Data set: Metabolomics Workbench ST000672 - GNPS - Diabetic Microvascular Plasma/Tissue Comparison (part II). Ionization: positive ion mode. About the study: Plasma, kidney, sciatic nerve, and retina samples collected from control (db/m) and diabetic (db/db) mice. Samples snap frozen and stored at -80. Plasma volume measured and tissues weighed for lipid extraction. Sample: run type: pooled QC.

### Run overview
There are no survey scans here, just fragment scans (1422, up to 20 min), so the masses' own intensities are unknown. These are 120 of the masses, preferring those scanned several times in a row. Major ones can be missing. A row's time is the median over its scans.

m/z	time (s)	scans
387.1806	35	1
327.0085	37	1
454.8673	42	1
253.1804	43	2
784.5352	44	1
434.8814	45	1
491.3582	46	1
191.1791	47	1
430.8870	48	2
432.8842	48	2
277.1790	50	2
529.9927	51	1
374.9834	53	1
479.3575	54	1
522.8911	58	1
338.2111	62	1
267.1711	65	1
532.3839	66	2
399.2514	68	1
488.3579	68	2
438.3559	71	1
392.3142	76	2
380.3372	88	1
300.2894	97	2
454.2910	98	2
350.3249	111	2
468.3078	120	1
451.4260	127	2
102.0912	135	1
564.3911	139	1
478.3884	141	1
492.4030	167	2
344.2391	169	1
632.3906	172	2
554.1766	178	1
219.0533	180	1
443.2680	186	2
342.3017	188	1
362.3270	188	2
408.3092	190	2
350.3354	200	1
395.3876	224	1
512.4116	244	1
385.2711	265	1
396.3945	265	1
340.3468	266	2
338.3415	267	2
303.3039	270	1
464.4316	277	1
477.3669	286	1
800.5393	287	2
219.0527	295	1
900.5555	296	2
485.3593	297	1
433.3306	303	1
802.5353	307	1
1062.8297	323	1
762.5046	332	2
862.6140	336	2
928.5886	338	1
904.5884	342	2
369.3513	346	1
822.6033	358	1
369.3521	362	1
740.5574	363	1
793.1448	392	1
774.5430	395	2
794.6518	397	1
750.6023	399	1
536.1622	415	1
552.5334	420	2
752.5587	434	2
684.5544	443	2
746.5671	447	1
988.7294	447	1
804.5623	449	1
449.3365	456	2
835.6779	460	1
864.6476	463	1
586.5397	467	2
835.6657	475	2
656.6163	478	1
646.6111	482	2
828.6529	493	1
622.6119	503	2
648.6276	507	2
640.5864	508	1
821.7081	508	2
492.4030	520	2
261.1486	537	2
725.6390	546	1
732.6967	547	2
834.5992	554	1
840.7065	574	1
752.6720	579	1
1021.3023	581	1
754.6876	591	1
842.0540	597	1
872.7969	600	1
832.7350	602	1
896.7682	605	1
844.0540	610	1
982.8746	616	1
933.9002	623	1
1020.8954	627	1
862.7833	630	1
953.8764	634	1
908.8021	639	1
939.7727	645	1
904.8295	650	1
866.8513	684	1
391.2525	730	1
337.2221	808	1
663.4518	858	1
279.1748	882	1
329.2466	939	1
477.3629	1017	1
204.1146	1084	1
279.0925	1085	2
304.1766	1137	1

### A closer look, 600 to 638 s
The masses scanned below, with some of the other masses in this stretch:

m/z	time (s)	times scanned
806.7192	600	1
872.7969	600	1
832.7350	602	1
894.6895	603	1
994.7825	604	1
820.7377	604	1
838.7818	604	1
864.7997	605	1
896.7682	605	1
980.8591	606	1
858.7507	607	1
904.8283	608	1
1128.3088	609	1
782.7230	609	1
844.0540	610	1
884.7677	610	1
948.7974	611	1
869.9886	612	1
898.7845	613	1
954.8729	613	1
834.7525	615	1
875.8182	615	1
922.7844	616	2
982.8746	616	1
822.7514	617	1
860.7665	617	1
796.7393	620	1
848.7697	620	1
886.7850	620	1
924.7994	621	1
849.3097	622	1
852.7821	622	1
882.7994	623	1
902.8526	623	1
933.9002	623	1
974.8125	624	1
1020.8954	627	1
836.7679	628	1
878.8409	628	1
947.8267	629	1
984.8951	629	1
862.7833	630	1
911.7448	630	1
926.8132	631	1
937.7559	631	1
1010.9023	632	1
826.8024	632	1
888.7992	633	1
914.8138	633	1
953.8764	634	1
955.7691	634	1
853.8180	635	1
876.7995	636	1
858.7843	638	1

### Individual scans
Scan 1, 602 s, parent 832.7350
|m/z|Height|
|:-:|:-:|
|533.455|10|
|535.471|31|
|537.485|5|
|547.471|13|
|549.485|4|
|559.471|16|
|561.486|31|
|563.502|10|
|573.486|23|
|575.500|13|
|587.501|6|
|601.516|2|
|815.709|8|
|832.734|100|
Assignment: Level 3: TG 49:3 | C52H94O6 | [M+NH4]+.
Peaks: m/z 533.455 C34H61O4+; m/z 535.471 C34H63O4+; m/z 537.485 C34H65O4+; m/z 547.471 C35H63O4+; m/z 549.485 C35H65O4+; m/z 559.471 C36H63O4+; m/z 561.486 C36H65O4+; m/z 563.502 C36H67O4+; m/z 573.486 C37H65O4+; m/z 575.500 C37H67O4+; m/z 587.501 C38H67O4+; m/z 601.516 C39H69O4+; m/z 815.709 C52H95O6+; m/z 832.734 precursor

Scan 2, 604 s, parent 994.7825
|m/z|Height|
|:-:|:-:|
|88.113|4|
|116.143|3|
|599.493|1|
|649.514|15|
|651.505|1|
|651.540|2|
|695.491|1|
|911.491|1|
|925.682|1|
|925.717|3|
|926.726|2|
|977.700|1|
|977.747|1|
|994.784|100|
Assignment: The ion is C65H104NO6+. This scan alone may not settle the call.

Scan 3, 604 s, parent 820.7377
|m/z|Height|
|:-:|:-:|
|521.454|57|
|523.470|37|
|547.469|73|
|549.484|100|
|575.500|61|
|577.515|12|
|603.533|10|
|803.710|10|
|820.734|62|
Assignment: Lipid: TG 48:2 (C51H94O6, [M+NH4]+).
Peaks: m/z 521.454 C33H61O4+; m/z 523.470 C33H63O4+; m/z 603.533 C39H71O4+; m/z 803.710 C51H95O6+; m/z 820.734 precursor

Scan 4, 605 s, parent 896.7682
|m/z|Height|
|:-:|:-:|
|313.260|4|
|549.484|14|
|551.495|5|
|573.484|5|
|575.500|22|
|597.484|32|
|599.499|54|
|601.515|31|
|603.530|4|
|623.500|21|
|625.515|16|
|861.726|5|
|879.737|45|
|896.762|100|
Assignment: Formula only (level 4): ion C57H102NO6+; adduct uncertain.
Peaks: m/z 575.500 C37H67O4+; m/z 597.484 C39H65O4+; m/z 623.500 C41H67O4+; m/z 896.762 precursor

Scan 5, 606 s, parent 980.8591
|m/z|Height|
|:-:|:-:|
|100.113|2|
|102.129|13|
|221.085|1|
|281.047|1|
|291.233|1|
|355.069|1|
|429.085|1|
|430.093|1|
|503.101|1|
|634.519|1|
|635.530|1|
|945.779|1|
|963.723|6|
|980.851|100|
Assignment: Fragments with one fitting formula: 102.129 C6H16N+, 100.113 C6H14N+. No formula scored well. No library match.

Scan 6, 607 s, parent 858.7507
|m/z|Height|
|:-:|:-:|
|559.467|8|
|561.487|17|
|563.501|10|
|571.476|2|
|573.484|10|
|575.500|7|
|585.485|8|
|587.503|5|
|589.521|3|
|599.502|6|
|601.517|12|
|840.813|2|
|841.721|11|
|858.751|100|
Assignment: The ion is C54H100NO6+. (p = 1.00). Likely class: Glycerolipids.
Peaks: m/z 561.487 C36H65O4+; m/z 563.501 C36H67O4+; m/z 571.476 C37H63O4+; m/z 575.500 C37H67O4+; m/z 585.485 C38H65O4+; m/z 587.503 C38H67O4+; m/z 589.521 C38H69O4+; m/z 599.502 C39H67O4+; m/z 601.517 C39H69O4+; m/z 858.751 precursor

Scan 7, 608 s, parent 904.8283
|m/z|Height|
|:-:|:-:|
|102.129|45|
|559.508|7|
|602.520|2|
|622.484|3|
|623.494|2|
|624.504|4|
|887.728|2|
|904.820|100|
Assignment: Ion formula probably C57H110NO6+. This scan alone may not settle the call.

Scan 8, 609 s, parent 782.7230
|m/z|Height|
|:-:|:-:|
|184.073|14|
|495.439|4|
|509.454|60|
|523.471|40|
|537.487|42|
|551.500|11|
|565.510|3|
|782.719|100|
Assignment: Lipid: TG 45:0 (C48H92O6, [M+NH4]+). Only the total of carbons and double bonds is known.
Peaks: m/z 495.439 C31H59O4+; m/z 509.454 C32H61O4+; m/z 523.471 C33H63O4+; m/z 537.487 C34H65O4+; m/z 551.500 C35H67O4+; m/z 782.719 precursor

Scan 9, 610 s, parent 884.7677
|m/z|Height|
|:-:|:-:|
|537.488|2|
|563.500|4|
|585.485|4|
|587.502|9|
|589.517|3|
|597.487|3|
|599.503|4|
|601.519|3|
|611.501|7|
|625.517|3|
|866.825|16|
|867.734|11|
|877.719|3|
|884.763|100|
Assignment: Precursor ion composition C56H102NO6+; no structure assigned.
Peaks: m/z 537.488 C34H65O4+; m/z 585.485 C38H65O4+; m/z 587.502 C38H67O4+; m/z 589.517 C38H69O4+; m/z 597.487 C39H65O4+; m/z 599.503 C39H67O4+; m/z 601.519 C39H69O4+; m/z 611.501 C40H67O4+; m/z 625.517 C41H69O4+; m/z 884.763 precursor

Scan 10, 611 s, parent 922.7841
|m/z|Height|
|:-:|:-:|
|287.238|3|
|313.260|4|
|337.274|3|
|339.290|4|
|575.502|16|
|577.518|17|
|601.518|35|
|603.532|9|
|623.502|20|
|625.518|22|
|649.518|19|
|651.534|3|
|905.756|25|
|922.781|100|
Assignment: [M+NH4]+ of TG 56:7, C59H100O6 (rule-based lipid annotation).
Peaks: m/z 287.238 C20H31O+; m/z 337.274 C21H37O3+; m/z 339.290 C21H39O3+; m/z 575.502 C37H67O4+; m/z 577.518 C37H69O4+; m/z 601.518 C39H69O4+; m/z 603.532 C39H71O4+; m/z 623.502 C41H67O4+; m/z 625.518 C41H69O4+; m/z 649.518 C43H69O4+; m/z 651.534 C43H71O4+; m/z 905.756 C59H101O6+; m/z 922.781 precursor

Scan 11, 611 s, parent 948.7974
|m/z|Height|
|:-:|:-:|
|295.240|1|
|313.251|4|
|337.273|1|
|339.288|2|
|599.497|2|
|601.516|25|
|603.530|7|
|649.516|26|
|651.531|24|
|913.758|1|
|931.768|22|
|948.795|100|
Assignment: The ion is best explained as C61H106NO6+.
Peaks: m/z 295.240 C22H31+; m/z 313.251 C22H33O+; m/z 337.273 C21H37O3+; m/z 339.288 C21H39O3+; m/z 601.516 C39H69O4+; m/z 649.516 C43H69O4+; m/z 651.531 C43H71O4+; m/z 948.795 precursor

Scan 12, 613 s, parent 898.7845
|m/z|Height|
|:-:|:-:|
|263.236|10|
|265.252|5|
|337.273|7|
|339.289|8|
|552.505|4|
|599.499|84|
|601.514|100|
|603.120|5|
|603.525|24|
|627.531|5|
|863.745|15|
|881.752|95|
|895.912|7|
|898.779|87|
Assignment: Formula only (level 4): ion C57H104NO6+; adduct uncertain.
Peaks: m/z 263.236 C18H31O+; m/z 265.252 C18H33O+; m/z 337.273 C21H37O3+; m/z 339.289 C21H39O3+; m/z 603.525 C38H69NO4+•; m/z 627.531 C41H71O4+; m/z 863.745 C57H99O5+; m/z 898.779 precursor

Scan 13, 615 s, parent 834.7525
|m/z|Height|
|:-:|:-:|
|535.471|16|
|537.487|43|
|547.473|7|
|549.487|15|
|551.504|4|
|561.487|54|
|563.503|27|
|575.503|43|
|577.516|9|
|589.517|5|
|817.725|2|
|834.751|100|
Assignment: triacylglycerol; TG 49:2; C52H96O6; [M+NH4]+.
Peaks: m/z 535.471 C34H63O4+; m/z 537.487 C34H65O4+; m/z 547.473 C35H63O4+; m/z 549.487 C35H65O4+; m/z 551.504 C35H67O4+; m/z 561.487 C36H65O4+; m/z 563.503 C36H67O4+; m/z 575.503 C37H67O4+; m/z 577.516 C37H69O4+; m/z 589.517 C38H69O4+; m/z 817.725 C52H97O6+; m/z 834.751 precursor

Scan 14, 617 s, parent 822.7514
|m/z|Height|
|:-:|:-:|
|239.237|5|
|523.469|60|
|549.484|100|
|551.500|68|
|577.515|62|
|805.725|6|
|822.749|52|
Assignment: triacylglycerol; TG 48:1; C51H96O6; [M+NH4]+.
Peaks: m/z 239.237 C16H31O+; m/z 805.725 C51H97O6+; m/z 822.749 precursor

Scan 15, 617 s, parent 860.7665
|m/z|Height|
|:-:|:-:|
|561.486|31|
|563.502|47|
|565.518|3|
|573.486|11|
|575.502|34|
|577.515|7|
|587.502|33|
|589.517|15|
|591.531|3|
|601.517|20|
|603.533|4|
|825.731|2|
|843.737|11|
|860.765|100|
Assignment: The ion is C54H102NO6+. (p = 1.00). Likely class: Glycerolipids.
Peaks: m/z 561.486 C36H65O4+; m/z 563.502 C36H67O4+; m/z 565.518 C36H69O4+; m/z 573.486 C37H65O4+; m/z 575.502 C37H67O4+; m/z 587.502 C38H67O4+; m/z 589.517 C38H69O4+; m/z 601.517 C39H69O4+; m/z 603.533 C39H71O4+; m/z 825.731 C54H97O5+; m/z 860.765 precursor

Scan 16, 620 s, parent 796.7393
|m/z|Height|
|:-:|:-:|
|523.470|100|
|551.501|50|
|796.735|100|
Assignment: triacylglycerol; TG 46:0; C49H94O6; [M+NH4]+.
Peaks: m/z 523.470 C33H63O4+; m/z 551.501 C35H67O4+; m/z 796.735 precursor

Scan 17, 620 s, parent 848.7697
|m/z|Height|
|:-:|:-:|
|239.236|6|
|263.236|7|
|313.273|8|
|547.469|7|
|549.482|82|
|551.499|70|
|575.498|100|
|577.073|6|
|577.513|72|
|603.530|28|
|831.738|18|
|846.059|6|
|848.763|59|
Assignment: Lipid: TG 50:2 (C53H98O6, [M+NH4]+).
Peaks: m/z 239.236 C16H31O+; m/z 263.236 C18H31O+; m/z 313.273 C19H37O3+; m/z 547.469 C35H63O4+; m/z 848.763 precursor

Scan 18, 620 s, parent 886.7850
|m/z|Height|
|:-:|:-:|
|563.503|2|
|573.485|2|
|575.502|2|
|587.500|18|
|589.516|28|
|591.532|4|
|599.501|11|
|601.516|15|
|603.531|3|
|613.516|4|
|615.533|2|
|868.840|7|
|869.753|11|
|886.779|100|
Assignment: Precursor ion composition C56H104NO6+; no structure assigned.
Peaks: m/z 563.503 C36H67O4+; m/z 573.485 C37H65O4+; m/z 575.502 C37H67O4+; m/z 587.500 C38H67O4+; m/z 589.516 C38H69O4+; m/z 591.532 C38H71O4+; m/z 599.501 C39H67O4+; m/z 601.516 C39H69O4+; m/z 603.531 C39H71O4+; m/z 613.516 C40H69O4+; m/z 615.533 C40H71O4+; m/z 886.779 precursor

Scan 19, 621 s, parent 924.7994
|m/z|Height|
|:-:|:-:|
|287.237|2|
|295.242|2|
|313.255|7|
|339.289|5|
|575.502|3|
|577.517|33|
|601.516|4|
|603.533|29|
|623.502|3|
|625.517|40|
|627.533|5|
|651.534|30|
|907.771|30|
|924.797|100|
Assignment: triacylglycerol; TG 56:6; C59H102O6; [M+NH4]+.
Peaks: m/z 287.237 C20H31O+; m/z 295.242 C22H31+; m/z 313.255 C22H33O+; m/z 339.289 C21H39O3+; m/z 575.502 C37H67O4+; m/z 577.517 C37H69O4+; m/z 601.516 C39H69O4+; m/z 603.533 C39H71O4+; m/z 623.502 C41H67O4+; m/z 625.517 C41H69O4+; m/z 627.533 C41H71O4+; m/z 651.534 C43H71O4+; m/z 907.771 C59H103O6+; m/z 924.797 precursor

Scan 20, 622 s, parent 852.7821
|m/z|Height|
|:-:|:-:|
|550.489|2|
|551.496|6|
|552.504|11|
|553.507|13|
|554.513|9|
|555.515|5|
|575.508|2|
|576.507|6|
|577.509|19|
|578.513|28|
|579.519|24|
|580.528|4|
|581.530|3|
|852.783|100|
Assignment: No formula scored well. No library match. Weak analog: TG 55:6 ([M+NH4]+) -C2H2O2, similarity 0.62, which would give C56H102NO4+.

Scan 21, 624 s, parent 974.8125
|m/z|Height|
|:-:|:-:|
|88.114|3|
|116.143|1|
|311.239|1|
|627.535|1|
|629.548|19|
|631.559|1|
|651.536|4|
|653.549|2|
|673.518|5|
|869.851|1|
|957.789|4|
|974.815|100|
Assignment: Precursor ion composition C63H108NO6+; no structure assigned.
Peaks: m/z 116.143 C7H18N+; m/z 311.239 C22H31O+; m/z 627.535 C41H71O4+; m/z 629.548 C41H73O4+; m/z 651.536 C43H71O4+; m/z 653.549 C43H73O4+; m/z 673.518 C45H69O4+; m/z 957.789 C63H105O6+; m/z 974.815 precursor

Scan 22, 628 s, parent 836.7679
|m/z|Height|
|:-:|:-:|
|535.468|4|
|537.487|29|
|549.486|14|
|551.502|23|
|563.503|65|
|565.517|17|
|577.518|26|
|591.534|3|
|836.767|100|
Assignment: Level 3: TG 49:1 | C52H98O6 | [M+NH4]+. Sum composition; the individual chains are not resolved.
Peaks: m/z 537.487 C34H65O4+; m/z 549.486 C35H65O4+; m/z 551.502 C35H67O4+; m/z 563.503 C36H67O4+; m/z 565.517 C36H69O4+; m/z 577.518 C37H69O4+; m/z 591.534 C38H71O4+; m/z 836.767 precursor

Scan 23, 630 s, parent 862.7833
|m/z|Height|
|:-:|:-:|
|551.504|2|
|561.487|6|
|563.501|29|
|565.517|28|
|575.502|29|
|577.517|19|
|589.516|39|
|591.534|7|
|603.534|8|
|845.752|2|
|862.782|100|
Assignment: Lipid: TG 51:2 (C54H100O6, [M+NH4]+). Sum composition; the individual chains are not resolved.
Peaks: m/z 551.504 C35H67O4+; m/z 561.487 C36H65O4+; m/z 563.501 C36H67O4+; m/z 565.517 C36H69O4+; m/z 575.502 C37H67O4+; m/z 577.517 C37H69O4+; m/z 589.516 C38H69O4+; m/z 591.534 C38H71O4+; m/z 603.534 C39H71O4+; m/z 862.782 precursor

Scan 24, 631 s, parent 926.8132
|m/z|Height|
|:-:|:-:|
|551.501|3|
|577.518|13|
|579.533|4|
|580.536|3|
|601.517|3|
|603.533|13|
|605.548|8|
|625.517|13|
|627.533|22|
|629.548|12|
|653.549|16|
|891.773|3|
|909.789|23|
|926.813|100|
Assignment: [M+NH4]+ of TG 56:5, C59H104O6 (rule-based lipid annotation). Only the total of carbons and double bonds is known.
Peaks: m/z 551.501 C35H67O4+; m/z 577.518 C37H69O4+; m/z 579.533 C37H71O4+; m/z 601.517 C39H69O4+; m/z 603.533 C39H71O4+; m/z 605.548 C39H73O4+; m/z 625.517 C41H69O4+; m/z 627.533 C41H71O4+; m/z 629.548 C41H73O4+; m/z 653.549 C43H73O4+; m/z 909.789 C59H105O6+; m/z 926.813 precursor

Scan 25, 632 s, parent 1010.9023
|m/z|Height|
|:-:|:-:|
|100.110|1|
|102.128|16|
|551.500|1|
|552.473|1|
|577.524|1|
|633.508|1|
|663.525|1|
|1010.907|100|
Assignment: Ion formula probably C65H120NO6+. This scan alone may not settle the call. (p = 0.78).
Peaks: m/z 633.508 C39H69O6+; m/z 1010.907 precursor

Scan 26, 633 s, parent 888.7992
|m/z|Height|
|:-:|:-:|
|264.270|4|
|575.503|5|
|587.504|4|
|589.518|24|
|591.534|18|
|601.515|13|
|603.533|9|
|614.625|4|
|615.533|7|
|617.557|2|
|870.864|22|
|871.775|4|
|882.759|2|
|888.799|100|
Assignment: Lipid: TG 53:3 (C56H102O6, [M+NH4]+).
Peaks: m/z 264.270 C18H34N+; m/z 575.503 C37H67O4+; m/z 587.504 C38H67O4+; m/z 589.518 C38H69O4+; m/z 591.534 C38H71O4+; m/z 603.533 C39H71O4+; m/z 614.625 C42H80NO+; m/z 615.533 C40H71O4+; m/z 871.775 C56H103O6+; m/z 888.799 precursor

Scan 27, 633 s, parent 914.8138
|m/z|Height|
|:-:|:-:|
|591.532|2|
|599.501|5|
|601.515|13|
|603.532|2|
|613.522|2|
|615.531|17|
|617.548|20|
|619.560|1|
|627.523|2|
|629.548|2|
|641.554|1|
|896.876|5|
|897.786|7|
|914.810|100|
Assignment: Level 3: TG 55:4 | C58H104O6 | [M+NH4]+. Sum composition; the individual chains are not resolved.
Peaks: m/z 591.532 C38H71O4+; m/z 599.501 C39H67O4+; m/z 603.532 C39H71O4+; m/z 613.522 C40H69O4+; m/z 615.531 C40H71O4+; m/z 617.548 C40H73O4+; m/z 627.523 C40H69NO4+•; m/z 629.548 C41H73O4+; m/z 641.554 C42H73O4+; m/z 897.786 C58H105O6+; m/z 914.810 precursor

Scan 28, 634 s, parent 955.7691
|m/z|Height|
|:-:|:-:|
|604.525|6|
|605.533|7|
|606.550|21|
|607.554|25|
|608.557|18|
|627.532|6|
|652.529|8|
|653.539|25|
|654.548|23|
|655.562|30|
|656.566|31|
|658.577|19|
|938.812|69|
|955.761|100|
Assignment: Ion formula probably C61H104NaO6+. This ion alone may not settle the call.

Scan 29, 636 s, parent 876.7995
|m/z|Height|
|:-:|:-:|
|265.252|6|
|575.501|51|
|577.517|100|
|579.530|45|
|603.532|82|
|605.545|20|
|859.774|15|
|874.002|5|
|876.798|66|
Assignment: Lipid: TG 52:2 (C55H102O6, [M+NH4]+).
Peaks: m/z 265.252 C18H33O+; m/z 575.501 C37H67O4+; m/z 577.517 C37H69O4+; m/z 603.532 C39H71O4+; m/z 859.774 C55H103O6+; m/z 876.798 precursor

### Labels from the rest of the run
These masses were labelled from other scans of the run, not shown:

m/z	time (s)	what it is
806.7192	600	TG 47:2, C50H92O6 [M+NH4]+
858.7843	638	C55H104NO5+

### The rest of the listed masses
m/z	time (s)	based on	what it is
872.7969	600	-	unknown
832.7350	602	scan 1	TG 49:3, C52H94O6 [M+NH4]+
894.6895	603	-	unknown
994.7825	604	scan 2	probably C65H104NO6+
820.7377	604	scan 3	TG 48:2, C51H94O6 [M+NH4]+
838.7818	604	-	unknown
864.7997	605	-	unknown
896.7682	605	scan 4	C57H102NO6+
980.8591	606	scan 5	unknown
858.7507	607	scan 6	C54H100NO6+
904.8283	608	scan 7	tentatively C57H110NO6+
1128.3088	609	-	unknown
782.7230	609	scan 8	TG 45:0, C48H92O6 [M+NH4]+
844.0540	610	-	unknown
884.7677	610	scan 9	C56H102NO6+
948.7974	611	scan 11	C61H106NO6+
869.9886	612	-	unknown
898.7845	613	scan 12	C57H104NO6+
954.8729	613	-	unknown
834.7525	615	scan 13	TG 49:2, C52H96O6 [M+NH4]+
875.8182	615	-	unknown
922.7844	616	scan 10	TG 56:7, C59H100O6 [M+NH4]+
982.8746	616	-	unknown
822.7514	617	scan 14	TG 48:1, C51H96O6 [M+NH4]+
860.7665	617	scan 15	C54H102NO6+
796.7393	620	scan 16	TG 46:0, C49H94O6 [M+NH4]+
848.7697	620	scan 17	TG 50:2, C53H98O6 [M+NH4]+
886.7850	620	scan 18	C56H104NO6+
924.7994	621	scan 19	TG 56:6, C59H102O6 [M+NH4]+
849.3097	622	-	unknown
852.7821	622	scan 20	unknown
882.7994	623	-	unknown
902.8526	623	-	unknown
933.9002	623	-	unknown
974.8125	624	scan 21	C63H108NO6+
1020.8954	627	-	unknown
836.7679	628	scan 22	TG 49:1, C52H98O6 [M+NH4]+
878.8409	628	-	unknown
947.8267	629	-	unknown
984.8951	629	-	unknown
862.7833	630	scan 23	TG 51:2, C54H100O6 [M+NH4]+
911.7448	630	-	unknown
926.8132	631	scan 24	TG 56:5, C59H104O6 [M+NH4]+
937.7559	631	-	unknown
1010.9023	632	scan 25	tentatively C65H120NO6+
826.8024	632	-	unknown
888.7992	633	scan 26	TG 53:3, C56H102O6 [M+NH4]+
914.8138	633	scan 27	TG 55:4, C58H104O6 [M+NH4]+
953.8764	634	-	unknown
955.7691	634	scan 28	tentatively C61H104NaO6+
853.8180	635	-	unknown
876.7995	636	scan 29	TG 52:2, C55H102O6 [M+NH4]+